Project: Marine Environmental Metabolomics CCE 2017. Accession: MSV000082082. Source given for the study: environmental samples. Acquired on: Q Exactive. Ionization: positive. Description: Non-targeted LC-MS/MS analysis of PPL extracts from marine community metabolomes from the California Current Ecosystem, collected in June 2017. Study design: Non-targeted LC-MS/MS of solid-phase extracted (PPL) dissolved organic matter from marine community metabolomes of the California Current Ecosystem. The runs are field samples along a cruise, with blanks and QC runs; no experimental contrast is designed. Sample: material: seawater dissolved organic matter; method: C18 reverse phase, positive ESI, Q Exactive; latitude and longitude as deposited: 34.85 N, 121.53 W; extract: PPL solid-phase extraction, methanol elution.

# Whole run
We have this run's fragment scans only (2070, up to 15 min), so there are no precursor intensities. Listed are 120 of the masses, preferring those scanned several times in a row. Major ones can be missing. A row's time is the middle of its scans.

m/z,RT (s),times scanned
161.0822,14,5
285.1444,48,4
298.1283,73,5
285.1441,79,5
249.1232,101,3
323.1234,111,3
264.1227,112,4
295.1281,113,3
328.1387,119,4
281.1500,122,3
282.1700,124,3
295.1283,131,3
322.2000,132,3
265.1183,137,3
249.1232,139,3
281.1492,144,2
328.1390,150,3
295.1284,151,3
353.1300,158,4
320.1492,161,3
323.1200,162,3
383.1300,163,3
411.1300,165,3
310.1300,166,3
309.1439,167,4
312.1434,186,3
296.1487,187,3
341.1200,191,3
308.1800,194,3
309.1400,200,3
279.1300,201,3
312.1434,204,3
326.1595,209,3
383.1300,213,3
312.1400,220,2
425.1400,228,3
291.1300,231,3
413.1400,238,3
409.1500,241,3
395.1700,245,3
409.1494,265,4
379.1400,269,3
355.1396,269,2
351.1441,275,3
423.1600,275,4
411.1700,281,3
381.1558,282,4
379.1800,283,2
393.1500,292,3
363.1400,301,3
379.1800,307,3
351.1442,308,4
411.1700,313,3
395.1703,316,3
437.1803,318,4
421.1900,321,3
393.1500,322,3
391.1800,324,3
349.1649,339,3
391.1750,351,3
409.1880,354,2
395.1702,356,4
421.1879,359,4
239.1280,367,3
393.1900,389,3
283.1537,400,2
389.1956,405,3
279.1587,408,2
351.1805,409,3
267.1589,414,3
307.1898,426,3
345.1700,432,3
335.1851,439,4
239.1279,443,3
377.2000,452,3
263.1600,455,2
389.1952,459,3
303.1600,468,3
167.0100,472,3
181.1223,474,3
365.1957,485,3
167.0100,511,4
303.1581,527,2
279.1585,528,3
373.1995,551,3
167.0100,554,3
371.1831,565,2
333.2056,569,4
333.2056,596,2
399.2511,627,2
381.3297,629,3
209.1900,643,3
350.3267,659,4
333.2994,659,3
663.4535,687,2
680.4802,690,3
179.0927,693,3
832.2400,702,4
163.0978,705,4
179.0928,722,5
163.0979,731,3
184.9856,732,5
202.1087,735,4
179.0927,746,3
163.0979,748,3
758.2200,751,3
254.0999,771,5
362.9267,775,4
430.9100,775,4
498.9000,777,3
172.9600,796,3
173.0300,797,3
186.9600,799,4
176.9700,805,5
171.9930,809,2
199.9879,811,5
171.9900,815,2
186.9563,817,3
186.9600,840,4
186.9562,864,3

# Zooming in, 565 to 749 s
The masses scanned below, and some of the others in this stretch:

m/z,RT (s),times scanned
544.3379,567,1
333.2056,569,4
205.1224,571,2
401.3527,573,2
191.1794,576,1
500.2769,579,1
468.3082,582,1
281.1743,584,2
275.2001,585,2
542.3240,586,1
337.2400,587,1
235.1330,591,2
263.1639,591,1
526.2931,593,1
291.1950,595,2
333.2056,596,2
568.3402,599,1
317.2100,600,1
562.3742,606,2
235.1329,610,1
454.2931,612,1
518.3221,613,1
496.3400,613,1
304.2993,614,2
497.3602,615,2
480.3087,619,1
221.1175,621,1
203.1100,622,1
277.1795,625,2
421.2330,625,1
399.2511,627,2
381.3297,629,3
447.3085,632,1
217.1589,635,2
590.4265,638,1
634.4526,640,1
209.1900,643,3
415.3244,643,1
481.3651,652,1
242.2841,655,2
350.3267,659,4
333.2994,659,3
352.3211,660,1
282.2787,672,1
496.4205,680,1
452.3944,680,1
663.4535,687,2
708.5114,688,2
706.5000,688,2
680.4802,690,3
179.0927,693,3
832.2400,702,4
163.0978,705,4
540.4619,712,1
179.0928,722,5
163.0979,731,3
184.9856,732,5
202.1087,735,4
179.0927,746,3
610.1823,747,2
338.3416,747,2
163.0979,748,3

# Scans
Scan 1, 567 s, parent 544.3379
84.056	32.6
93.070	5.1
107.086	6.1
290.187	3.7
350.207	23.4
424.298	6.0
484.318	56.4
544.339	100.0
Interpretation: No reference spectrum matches. No confident formula. Fragments with one fitting formula: 107.086 C8H11+, 93.070 C7H9+, 84.056 C3H6N3+.

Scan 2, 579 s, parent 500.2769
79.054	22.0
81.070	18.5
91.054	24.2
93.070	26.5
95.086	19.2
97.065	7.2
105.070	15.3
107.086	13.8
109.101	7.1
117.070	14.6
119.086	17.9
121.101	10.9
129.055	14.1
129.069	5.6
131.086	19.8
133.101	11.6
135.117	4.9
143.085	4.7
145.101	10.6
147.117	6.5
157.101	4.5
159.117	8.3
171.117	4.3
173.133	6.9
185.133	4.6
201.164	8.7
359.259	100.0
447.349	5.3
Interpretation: LPE 20:5, C25H42NO7P, [M+H]+; lysophosphatidylethanolamine by its class-specific fragments.
Peak assignments:
  79.054 C6H7+
  81.070 C6H9+
  91.054 C7H7+
  93.070 C7H9+
  95.086 C7H11+
  97.065 C6H9O+
  105.070 C8H9+
  107.086 C8H11+
  109.101 C8H13+
  117.070 C9H9+
  119.086 C9H11+
  129.055 C6H9O3+
  129.069 C10H9+
  131.086 C10H11+
  135.117 C10H15+
  143.085 C11H11+
  147.117 C11H15+
  171.117 C13H15+
  173.133 C13H17+
  185.133 C14H17+
  201.164 C15H21+
  359.259 C23H35O3+

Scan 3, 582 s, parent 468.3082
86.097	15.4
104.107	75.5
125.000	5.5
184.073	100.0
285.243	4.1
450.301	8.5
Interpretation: lysophosphatidylcholine; LPC 14:0; C22H46NO7P; [M+H]+.
Peak assignments:
  86.097 C5H12N+
  104.107 C5H14NO+
  125.000 C2H6O4P+
  184.073 C5H15NO4P+
  285.243 C17H33O3+

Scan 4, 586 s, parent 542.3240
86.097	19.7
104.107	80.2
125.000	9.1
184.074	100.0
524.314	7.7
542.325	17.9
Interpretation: lysophosphatidylcholine; LPC 20:5; C28H48NO7P; [M+H]+.
Peak assignments:
  86.097 C5H12N+
  104.107 C5H14NO+
  125.000 C2H6O4P+
  184.074 C5H15NO4P+
  524.314 C28H47NO6P+
  542.325 precursor

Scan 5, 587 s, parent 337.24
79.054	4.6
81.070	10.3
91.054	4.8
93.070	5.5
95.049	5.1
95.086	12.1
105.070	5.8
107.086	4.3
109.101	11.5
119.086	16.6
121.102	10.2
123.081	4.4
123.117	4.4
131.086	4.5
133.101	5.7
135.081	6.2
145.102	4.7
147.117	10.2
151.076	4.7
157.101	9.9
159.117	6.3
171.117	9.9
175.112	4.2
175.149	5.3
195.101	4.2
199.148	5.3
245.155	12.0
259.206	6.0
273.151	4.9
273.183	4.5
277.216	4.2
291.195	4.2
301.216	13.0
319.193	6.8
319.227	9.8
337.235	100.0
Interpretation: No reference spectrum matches. No confident formula. Fragments with one fitting formula: 147.117 C11H15+, 135.081 C9H11O+, 131.086 C10H11+, 123.117 C9H15+, 123.081 C8H11O+, 119.086 C9H11+, 109.101 C8H13+, 107.086 C8H11+, 105.070 C8H9+, 95.086 C7H11+, 95.049 C6H7O+, 93.070 C7H9+, 91.054 C7H7+, 81.070 C6H9+, 79.054 C6H7+. Possible markers: 91.054 (benzyl or tropylium).

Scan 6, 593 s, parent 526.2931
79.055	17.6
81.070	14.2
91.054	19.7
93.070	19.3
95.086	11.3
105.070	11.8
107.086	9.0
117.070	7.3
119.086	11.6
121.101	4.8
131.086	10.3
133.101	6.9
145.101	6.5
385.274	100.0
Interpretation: lysophosphatidylethanolamine; LPE 22:6; C27H44NO7P; [M+H]+. The chain is known only by its carbons and double bonds.
Peak assignments:
  79.055 C6H7+
  81.070 C6H9+
  91.054 C7H7+
  93.070 C7H9+
  95.086 C7H11+
  105.070 C8H9+
  107.086 C8H11+
  117.070 C9H9+
  119.086 C9H11+
  131.086 C10H11+
  385.274 C25H37O3+

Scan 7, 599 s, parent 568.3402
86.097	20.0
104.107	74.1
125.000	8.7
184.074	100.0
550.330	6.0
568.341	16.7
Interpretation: [M+H]+ of LPC 22:6, C30H50NO7P (rule-based lipid annotation).
Peak assignments:
  86.097 C5H12N+
  104.107 C5H14NO+
  125.000 C2H6O4P+
  184.074 C5H15NO4P+
  550.330 C30H49NO6P+
  568.341 precursor

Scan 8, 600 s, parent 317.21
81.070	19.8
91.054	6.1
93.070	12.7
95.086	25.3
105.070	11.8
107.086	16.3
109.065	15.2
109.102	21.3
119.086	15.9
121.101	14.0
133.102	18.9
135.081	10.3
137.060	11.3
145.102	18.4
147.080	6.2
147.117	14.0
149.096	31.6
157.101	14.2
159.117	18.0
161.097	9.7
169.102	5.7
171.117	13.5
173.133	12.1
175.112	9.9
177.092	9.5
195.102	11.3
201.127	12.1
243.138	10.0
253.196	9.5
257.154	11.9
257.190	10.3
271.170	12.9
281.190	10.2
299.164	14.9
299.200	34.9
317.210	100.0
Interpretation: C20H28O3, [M+H]+: 3,8,12,16-tetramethyl-7,18-dioxatricyclo[13.3.0.06,8]octadeca-2,11,15-trien-17-one or an isomer (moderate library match). CC1=CCCC2(C)OC2CCC(C)=CC2OC(=O)C(C)=C2CC1.
Peak assignments:
  81.070 C6H9+
  93.070 C7H9+
  95.086 C7H11+
  105.070 C8H9+
  107.086 C8H11+
  109.102 C8H13+
  119.086 C9H11+
  135.081 C9H11O+
  147.080 C10H11O+
  147.117 C11H15+
  149.096 C10H13O+
  161.097 C11H13O+
  171.117 C13H15+
  173.133 C13H17+
  175.112 C12H15O+
  177.092 C11H13O2+
  201.127 C14H17O+
  253.196 C19H25+
  257.190 C18H25O+
  281.190 C20H25O+
  299.200 C20H27O2+
  317.210 precursor

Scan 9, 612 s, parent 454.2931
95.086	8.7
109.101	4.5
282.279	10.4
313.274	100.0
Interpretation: lysophosphatidylethanolamine; LPE 16:0; C21H44NO7P; [M+H]+. The spectrum gives chain length, not branching or attachment site.
Peak assignments:
  95.086 C7H11+
  109.101 C8H13+
  282.279 C18H36NO+
  313.274 C19H37O3+

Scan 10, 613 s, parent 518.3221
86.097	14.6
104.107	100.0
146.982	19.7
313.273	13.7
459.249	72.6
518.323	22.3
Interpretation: LPC 16:0, C24H50NO7P, [M+Na]+ (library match). Branching and the place of the chain on the backbone are not determined.
Peak assignments:
  86.097 C5H12N+
  104.107 C5H14NO+
  146.982 C2H5NaO4P+
  313.273 C19H37O3+
  459.249 C21H41NaO7P+
  518.323 precursor

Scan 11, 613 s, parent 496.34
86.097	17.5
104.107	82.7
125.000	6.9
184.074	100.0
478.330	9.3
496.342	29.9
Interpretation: Comes out with scan 10, and the two masses fit one molecule, C24H50NO7P, as [M+Na]+ there and [M+H]+ here. LPC 16:0, C24H50NO7P, [M+H]+; lysophosphatidylcholine by its class-specific fragments. The spectrum gives chain length, not branching or attachment site.
Peak assignments:
  86.097 C5H12N+
  104.107 C5H14NO+
  125.000 C2H6O4P+
  184.074 C5H15NO4P+
  478.330 C24H49NO6P+
  496.342 precursor

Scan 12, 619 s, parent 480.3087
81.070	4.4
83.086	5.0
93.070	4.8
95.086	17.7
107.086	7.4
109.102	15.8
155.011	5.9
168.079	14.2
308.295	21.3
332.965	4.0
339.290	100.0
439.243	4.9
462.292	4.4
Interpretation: Level 3: LPE 18:1 | C23H46NO7P | [M+H]+.
Peak assignments:
  81.070 C6H9+
  83.086 C6H11+
  93.070 C7H9+
  95.086 C7H11+
  107.086 C8H11+
  109.102 C8H13+
  155.011 C3H8O5P+
  168.079 C5H15NO3P+
  308.295 C20H38NO+
  339.290 C21H39O3+

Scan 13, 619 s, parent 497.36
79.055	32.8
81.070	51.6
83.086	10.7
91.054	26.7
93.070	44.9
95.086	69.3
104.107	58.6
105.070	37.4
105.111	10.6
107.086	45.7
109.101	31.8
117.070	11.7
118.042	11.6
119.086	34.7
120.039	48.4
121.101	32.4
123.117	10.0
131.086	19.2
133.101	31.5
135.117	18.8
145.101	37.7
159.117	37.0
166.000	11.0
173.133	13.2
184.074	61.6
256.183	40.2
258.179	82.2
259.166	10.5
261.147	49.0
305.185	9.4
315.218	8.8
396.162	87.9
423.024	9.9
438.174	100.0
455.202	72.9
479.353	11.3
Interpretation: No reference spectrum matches. No confident formula. Fragments with one fitting formula: 173.133 C13H17+, 135.117 C10H15+, 131.086 C10H11+, 123.117 C9H15+, 119.086 C9H11+, 117.070 C9H9+, 109.101 C8H13+, 107.086 C8H11+, 105.070 C8H9+, 104.107 C5H14NO+, 95.086 C7H11+, 93.070 C7H9+, 91.054 C7H7+, 83.086 C6H11+, 81.070 C6H9+, 79.055 C6H7+. Possible markers: 104.107 (choline), 91.054 (benzyl or tropylium).

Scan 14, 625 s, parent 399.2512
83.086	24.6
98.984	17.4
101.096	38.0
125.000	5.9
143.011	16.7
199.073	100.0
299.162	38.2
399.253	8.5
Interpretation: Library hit: Tri(butoxyethyl)phosphate; C18H39O7P; [M+H]+; C(COP(=O)(OCCOCCCC)OCCOCCCC)OCCCC. Stereochemistry is not determined.
Peak assignments:
  83.086 C6H11+
  98.984 H4O4P+
  101.096 C6H13O+ (*CCOCCCC)
  125.000 C2H6O4P+
  143.011 C2H8O5P+
  199.073 C6H16O5P+
  299.162 C12H28O6P+ (*OP(=O)(OCCOCCCC)OCCOCCCC)
  399.253 precursor

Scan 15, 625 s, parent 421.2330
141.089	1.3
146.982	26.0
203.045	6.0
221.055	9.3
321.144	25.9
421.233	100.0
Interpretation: Appears at about the same time as scan 14, and the two masses fit one molecule, C18H39O7P, as [M+H]+ there and [M+Na]+ here. [M+Na]+, C18H39O7P, CCCCOCCOP(=O)(OCCOCCCC)OCCOCCCC, Tri(butoxyethyl)phosphate [level 2].
Peak assignments:
  141.089 C6H14NaO2+
  146.982 C2H5NaO4P+
  203.045 C6H13NaO4P+
  221.055 C6H15NaO5P+
  321.144 C12H27NaO6P+
  421.233 precursor

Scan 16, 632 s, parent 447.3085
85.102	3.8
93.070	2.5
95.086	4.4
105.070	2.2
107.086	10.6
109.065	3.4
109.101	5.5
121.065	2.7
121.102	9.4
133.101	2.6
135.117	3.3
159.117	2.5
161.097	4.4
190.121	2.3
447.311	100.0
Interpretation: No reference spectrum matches. No confident formula. Fragments with one fitting formula: 135.117 C10H15+, 121.065 C8H9O+, 109.101 C8H13+, 109.065 C7H9O+, 107.086 C8H11+, 105.070 C8H9+, 95.086 C7H11+, 93.070 C7H9+, 85.102 C6H13+.

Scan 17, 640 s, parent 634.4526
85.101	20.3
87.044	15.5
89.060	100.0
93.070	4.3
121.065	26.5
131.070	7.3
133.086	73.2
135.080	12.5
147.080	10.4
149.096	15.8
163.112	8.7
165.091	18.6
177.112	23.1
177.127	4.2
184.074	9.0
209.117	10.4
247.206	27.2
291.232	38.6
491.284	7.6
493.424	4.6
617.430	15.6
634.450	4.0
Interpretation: Level 2: Nonoxynol-9 | C33H60O10 | [M+NH4]+ | CCCCCCCCCc1ccc(OCCOCCOCCOCCOCCOCCOCCOCCOCCO)cc1.
Peak assignments:
  85.101 C6H13+ (*CCCCCC)
  87.044 C4H7O2+
  89.060 C4H9O2+ (*CCOCCO)
  93.070 C7H9+
  121.065 C8H9O+
  131.070 C6H11O3+
  135.080 C9H11O+
  147.080 C10H11O+
  149.096 C10H13O+
  163.112 C11H15O+
  165.091 C10H13O2+
  177.112 C8H17O4+ (*CCOCCOCCOCCO)
  209.117 C12H17O3+
  247.206 C17H27O+ (*CCOc1ccc(CCCCCCCCC)cc1)
  291.232 C19H31O2+ (*CCOCCOc1ccc(CCCCCCCCC)cc1)
  634.450 precursor

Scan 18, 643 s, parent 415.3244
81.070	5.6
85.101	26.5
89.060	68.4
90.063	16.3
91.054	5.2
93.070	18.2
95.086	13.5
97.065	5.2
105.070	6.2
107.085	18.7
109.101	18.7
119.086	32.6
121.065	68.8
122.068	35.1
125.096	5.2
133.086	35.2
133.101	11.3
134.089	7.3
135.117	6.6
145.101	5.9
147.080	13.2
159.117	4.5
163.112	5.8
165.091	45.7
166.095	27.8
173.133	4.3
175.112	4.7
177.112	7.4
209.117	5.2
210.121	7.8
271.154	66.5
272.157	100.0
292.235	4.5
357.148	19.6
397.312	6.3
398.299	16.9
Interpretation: C23H44NO5+; most likely C23H40O5 as [M+NH4]+. No structure assigned. The selected precursor is its M+1 isotope peak.

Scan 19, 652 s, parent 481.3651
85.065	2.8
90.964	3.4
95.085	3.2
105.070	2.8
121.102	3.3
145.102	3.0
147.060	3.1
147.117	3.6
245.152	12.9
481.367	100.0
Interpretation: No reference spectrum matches. No confident formula. Fragments with one fitting formula: 147.117 C11H15+, 105.070 C8H9+, 95.085 C7H11+, 85.065 C5H9O+.

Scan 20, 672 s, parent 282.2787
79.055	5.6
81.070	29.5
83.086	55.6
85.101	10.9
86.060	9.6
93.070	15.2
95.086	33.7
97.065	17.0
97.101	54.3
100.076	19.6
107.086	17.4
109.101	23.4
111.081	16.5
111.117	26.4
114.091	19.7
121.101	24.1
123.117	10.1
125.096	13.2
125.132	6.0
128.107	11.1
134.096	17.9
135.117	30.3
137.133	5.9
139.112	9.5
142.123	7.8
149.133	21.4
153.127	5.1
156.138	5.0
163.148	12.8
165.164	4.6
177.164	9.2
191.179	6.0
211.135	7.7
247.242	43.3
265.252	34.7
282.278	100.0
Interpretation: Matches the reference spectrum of FA 18:1 amide: C18H35NO, ion [M+H]+. Double-bond position and branching are not determined.
Peak assignments:
  81.070 C6H9+
  83.086 C6H11+
  85.101 C6H13+
  86.060 C4H8NO+
  93.070 C7H9+
  95.086 C7H11+
  97.065 C6H9O+
  97.101 C7H13+
  100.076 C5H10NO+
  107.086 C8H11+
  109.101 C8H13+
  111.081 C7H11O+
  111.117 C8H15+
  114.091 C6H12NO+
  123.117 C9H15+
  125.096 C8H13O+
  125.132 C9H17+
  128.107 C7H14NO+
  135.117 C10H15+
  137.133 C10H17+
  139.112 C9H15O+
  142.123 C8H16NO+
  149.133 C11H17+
  153.127 C10H17O+
  156.138 C9H18NO+
  165.164 C12H21+
  247.242 C18H31+
  265.252 C18H33O+
  282.278 precursor

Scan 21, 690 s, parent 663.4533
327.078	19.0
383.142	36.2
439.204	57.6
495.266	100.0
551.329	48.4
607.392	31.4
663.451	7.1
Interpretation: Neutral formula C42H63O4P ([M+H]+); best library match Tris(2,4-di-tert-butylphenyl)phosphate, SMILES CC(C)(C)c1ccc(OP(=O)(Oc2ccc(C(C)(C)C)cc2C(C)(C)C)Oc2ccc(C(C)(C)C)cc2C(C)(C)C)c(C(C)(C)C)c1.
Peak assignments:
  383.142 C22H24O4P+
  439.204 C26H32O4P+
  495.266 C30H40O4P+
  551.329 C34H48O4P+
  607.392 C38H56O4P+
  663.451 precursor

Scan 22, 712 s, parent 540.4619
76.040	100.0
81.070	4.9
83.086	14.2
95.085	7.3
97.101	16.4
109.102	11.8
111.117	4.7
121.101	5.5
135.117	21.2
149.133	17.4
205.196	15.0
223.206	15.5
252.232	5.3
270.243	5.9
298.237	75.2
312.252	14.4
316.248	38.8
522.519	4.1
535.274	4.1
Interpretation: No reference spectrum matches. No confident formula. Fragments with one fitting formula: 149.133 C11H17+, 135.117 C10H15+, 109.102 C8H13+, 97.101 C7H13+, 95.085 C7H11+, 83.086 C6H11+, 76.040 C2H6NO2+.

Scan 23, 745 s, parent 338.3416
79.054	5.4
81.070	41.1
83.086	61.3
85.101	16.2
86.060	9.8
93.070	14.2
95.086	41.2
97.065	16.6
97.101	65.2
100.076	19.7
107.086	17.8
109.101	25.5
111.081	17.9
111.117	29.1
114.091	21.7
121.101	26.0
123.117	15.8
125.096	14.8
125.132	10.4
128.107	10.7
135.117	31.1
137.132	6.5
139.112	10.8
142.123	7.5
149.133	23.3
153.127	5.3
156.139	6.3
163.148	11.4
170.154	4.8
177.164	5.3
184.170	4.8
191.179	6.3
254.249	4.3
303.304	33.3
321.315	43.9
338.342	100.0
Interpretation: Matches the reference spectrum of FA 22:1 amide: C22H43NO, ion [M+H]+.
Peak assignments:
  81.070 C6H9+
  83.086 C6H11+
  85.101 C6H13+
  86.060 C4H8NO+
  93.070 C7H9+
  95.086 C7H11+
  97.065 C6H9O+
  97.101 C7H13+
  100.076 C5H10NO+
  107.086 C8H11+
  109.101 C8H13+
  111.081 C7H11O+
  111.117 C8H15+
  114.091 C6H12NO+
  123.117 C9H15+
  125.096 C8H13O+
  125.132 C9H17+
  128.107 C7H14NO+
  135.117 C10H15+
  137.132 C10H17+
  139.112 C9H15O+
  142.123 C8H16NO+
  149.133 C11H17+
  153.127 C10H17O+
  156.139 C9H18NO+
  163.148 C12H19+
  170.154 C10H20NO+
  177.164 C13H21+
  184.170 C11H22NO+
  303.304 C22H39+
  321.315 C22H41O+
  338.342 precursor

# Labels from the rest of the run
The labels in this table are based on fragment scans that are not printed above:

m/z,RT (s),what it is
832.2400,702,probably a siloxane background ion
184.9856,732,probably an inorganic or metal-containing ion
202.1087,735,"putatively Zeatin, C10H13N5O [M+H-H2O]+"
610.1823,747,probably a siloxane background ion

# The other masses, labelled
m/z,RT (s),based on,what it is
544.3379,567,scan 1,unknown
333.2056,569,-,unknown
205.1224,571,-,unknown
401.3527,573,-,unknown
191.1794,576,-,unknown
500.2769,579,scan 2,"LPE 20:5, C25H42NO7P [M+H]+"
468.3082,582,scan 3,"LPC 14:0, C22H46NO7P [M+H]+"
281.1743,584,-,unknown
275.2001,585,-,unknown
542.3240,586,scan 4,"LPC 20:5, C28H48NO7P [M+H]+"
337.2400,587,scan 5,unknown
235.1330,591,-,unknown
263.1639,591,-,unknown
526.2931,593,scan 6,"LPE 22:6, C27H44NO7P [M+H]+"
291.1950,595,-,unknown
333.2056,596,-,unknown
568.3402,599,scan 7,"LPC 22:6, C30H50NO7P [M+H]+"
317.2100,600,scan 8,"tentatively 3,8,12,16-tetramethyl-7,18-dioxatricyclo[13.3.0.06,8]octadeca-2,11,15-trien-17-one or an isomer, C20H28O3 [M+H]+"
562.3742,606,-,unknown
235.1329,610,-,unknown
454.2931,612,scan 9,"LPE 16:0, C21H44NO7P [M+H]+"
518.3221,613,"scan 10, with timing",probably [M+Na]+ of the molecule that gives 496.3400 (LPC 16:0)
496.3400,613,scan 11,"LPC 16:0, C24H50NO7P [M+H]+"
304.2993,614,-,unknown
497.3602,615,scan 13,unknown
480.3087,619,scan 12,"LPE 18:1, C23H46NO7P [M+H]+"
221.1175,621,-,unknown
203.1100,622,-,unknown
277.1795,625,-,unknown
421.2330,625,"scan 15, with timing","probably [M+Na]+ of the molecule that gives 399.2511 (putatively Tri(butoxyethyl)phosphate), usually a lab contaminant"
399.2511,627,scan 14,"putatively Tri(butoxyethyl)phosphate, C18H39O7P [M+H]+, usually a lab contaminant"
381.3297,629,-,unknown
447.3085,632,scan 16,unknown
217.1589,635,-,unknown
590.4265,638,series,"likely a PEG-type polymer or detergent, in a series with steps of C2H4O"
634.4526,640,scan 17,"putatively Nonoxynol-9, C33H60O10 [M+NH4]+, usually a lab contaminant"
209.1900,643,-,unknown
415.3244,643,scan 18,perhaps an isotope peak of C23H44NO5+
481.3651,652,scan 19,unknown
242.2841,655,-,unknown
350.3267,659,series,"likely a PEG-type polymer or detergent, in a series with steps of C2H4O"
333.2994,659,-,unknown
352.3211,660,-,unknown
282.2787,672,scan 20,"putatively FA 18:1 amide, C18H35NO [M+H]+, usually a lab contaminant"
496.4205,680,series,"likely a PEG-type polymer or detergent, in a series with steps of C2H4O"
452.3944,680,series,"likely a PEG-type polymer or detergent, in a series with steps of C2H4O"
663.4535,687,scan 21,"putatively Tris(2,4-di-tert-butylphenyl)phosphate, C42H63O4P [M+H]+, usually a lab contaminant"
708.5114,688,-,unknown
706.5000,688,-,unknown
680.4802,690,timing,"probably [M+NH4]+ of the molecule that gives 663.4535 (putatively Tris(2,4-di-tert-butylphenyl)phosphate), usually a lab contaminant"
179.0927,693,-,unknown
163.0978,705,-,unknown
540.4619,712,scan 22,unknown
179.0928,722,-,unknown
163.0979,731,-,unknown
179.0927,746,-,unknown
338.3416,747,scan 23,"putatively FA 22:1 amide, C22H43NO [M+H]+, usually a lab contaminant"
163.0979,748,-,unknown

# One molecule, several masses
- At 613 s, 2 masses probably come from one molecule, LPC 16:0 (C24H50NO7P): 496.3400 [M+H]+ and 518.3221 [M+Na]+.
- At 627 s, 2 masses probably come from one molecule, putatively Tri(butoxyethyl)phosphate (C18H39O7P), usually a lab contaminant: 399.2511 [M+H]+ and 421.2330 [M+Na]+.
- At 687 s, 2 masses probably come from one molecule, putatively Tris(2,4-di-tert-butylphenyl)phosphate (C42H63O4P), usually a lab contaminant: 663.4535 [M+H]+ and 680.4802 [M+NH4]+.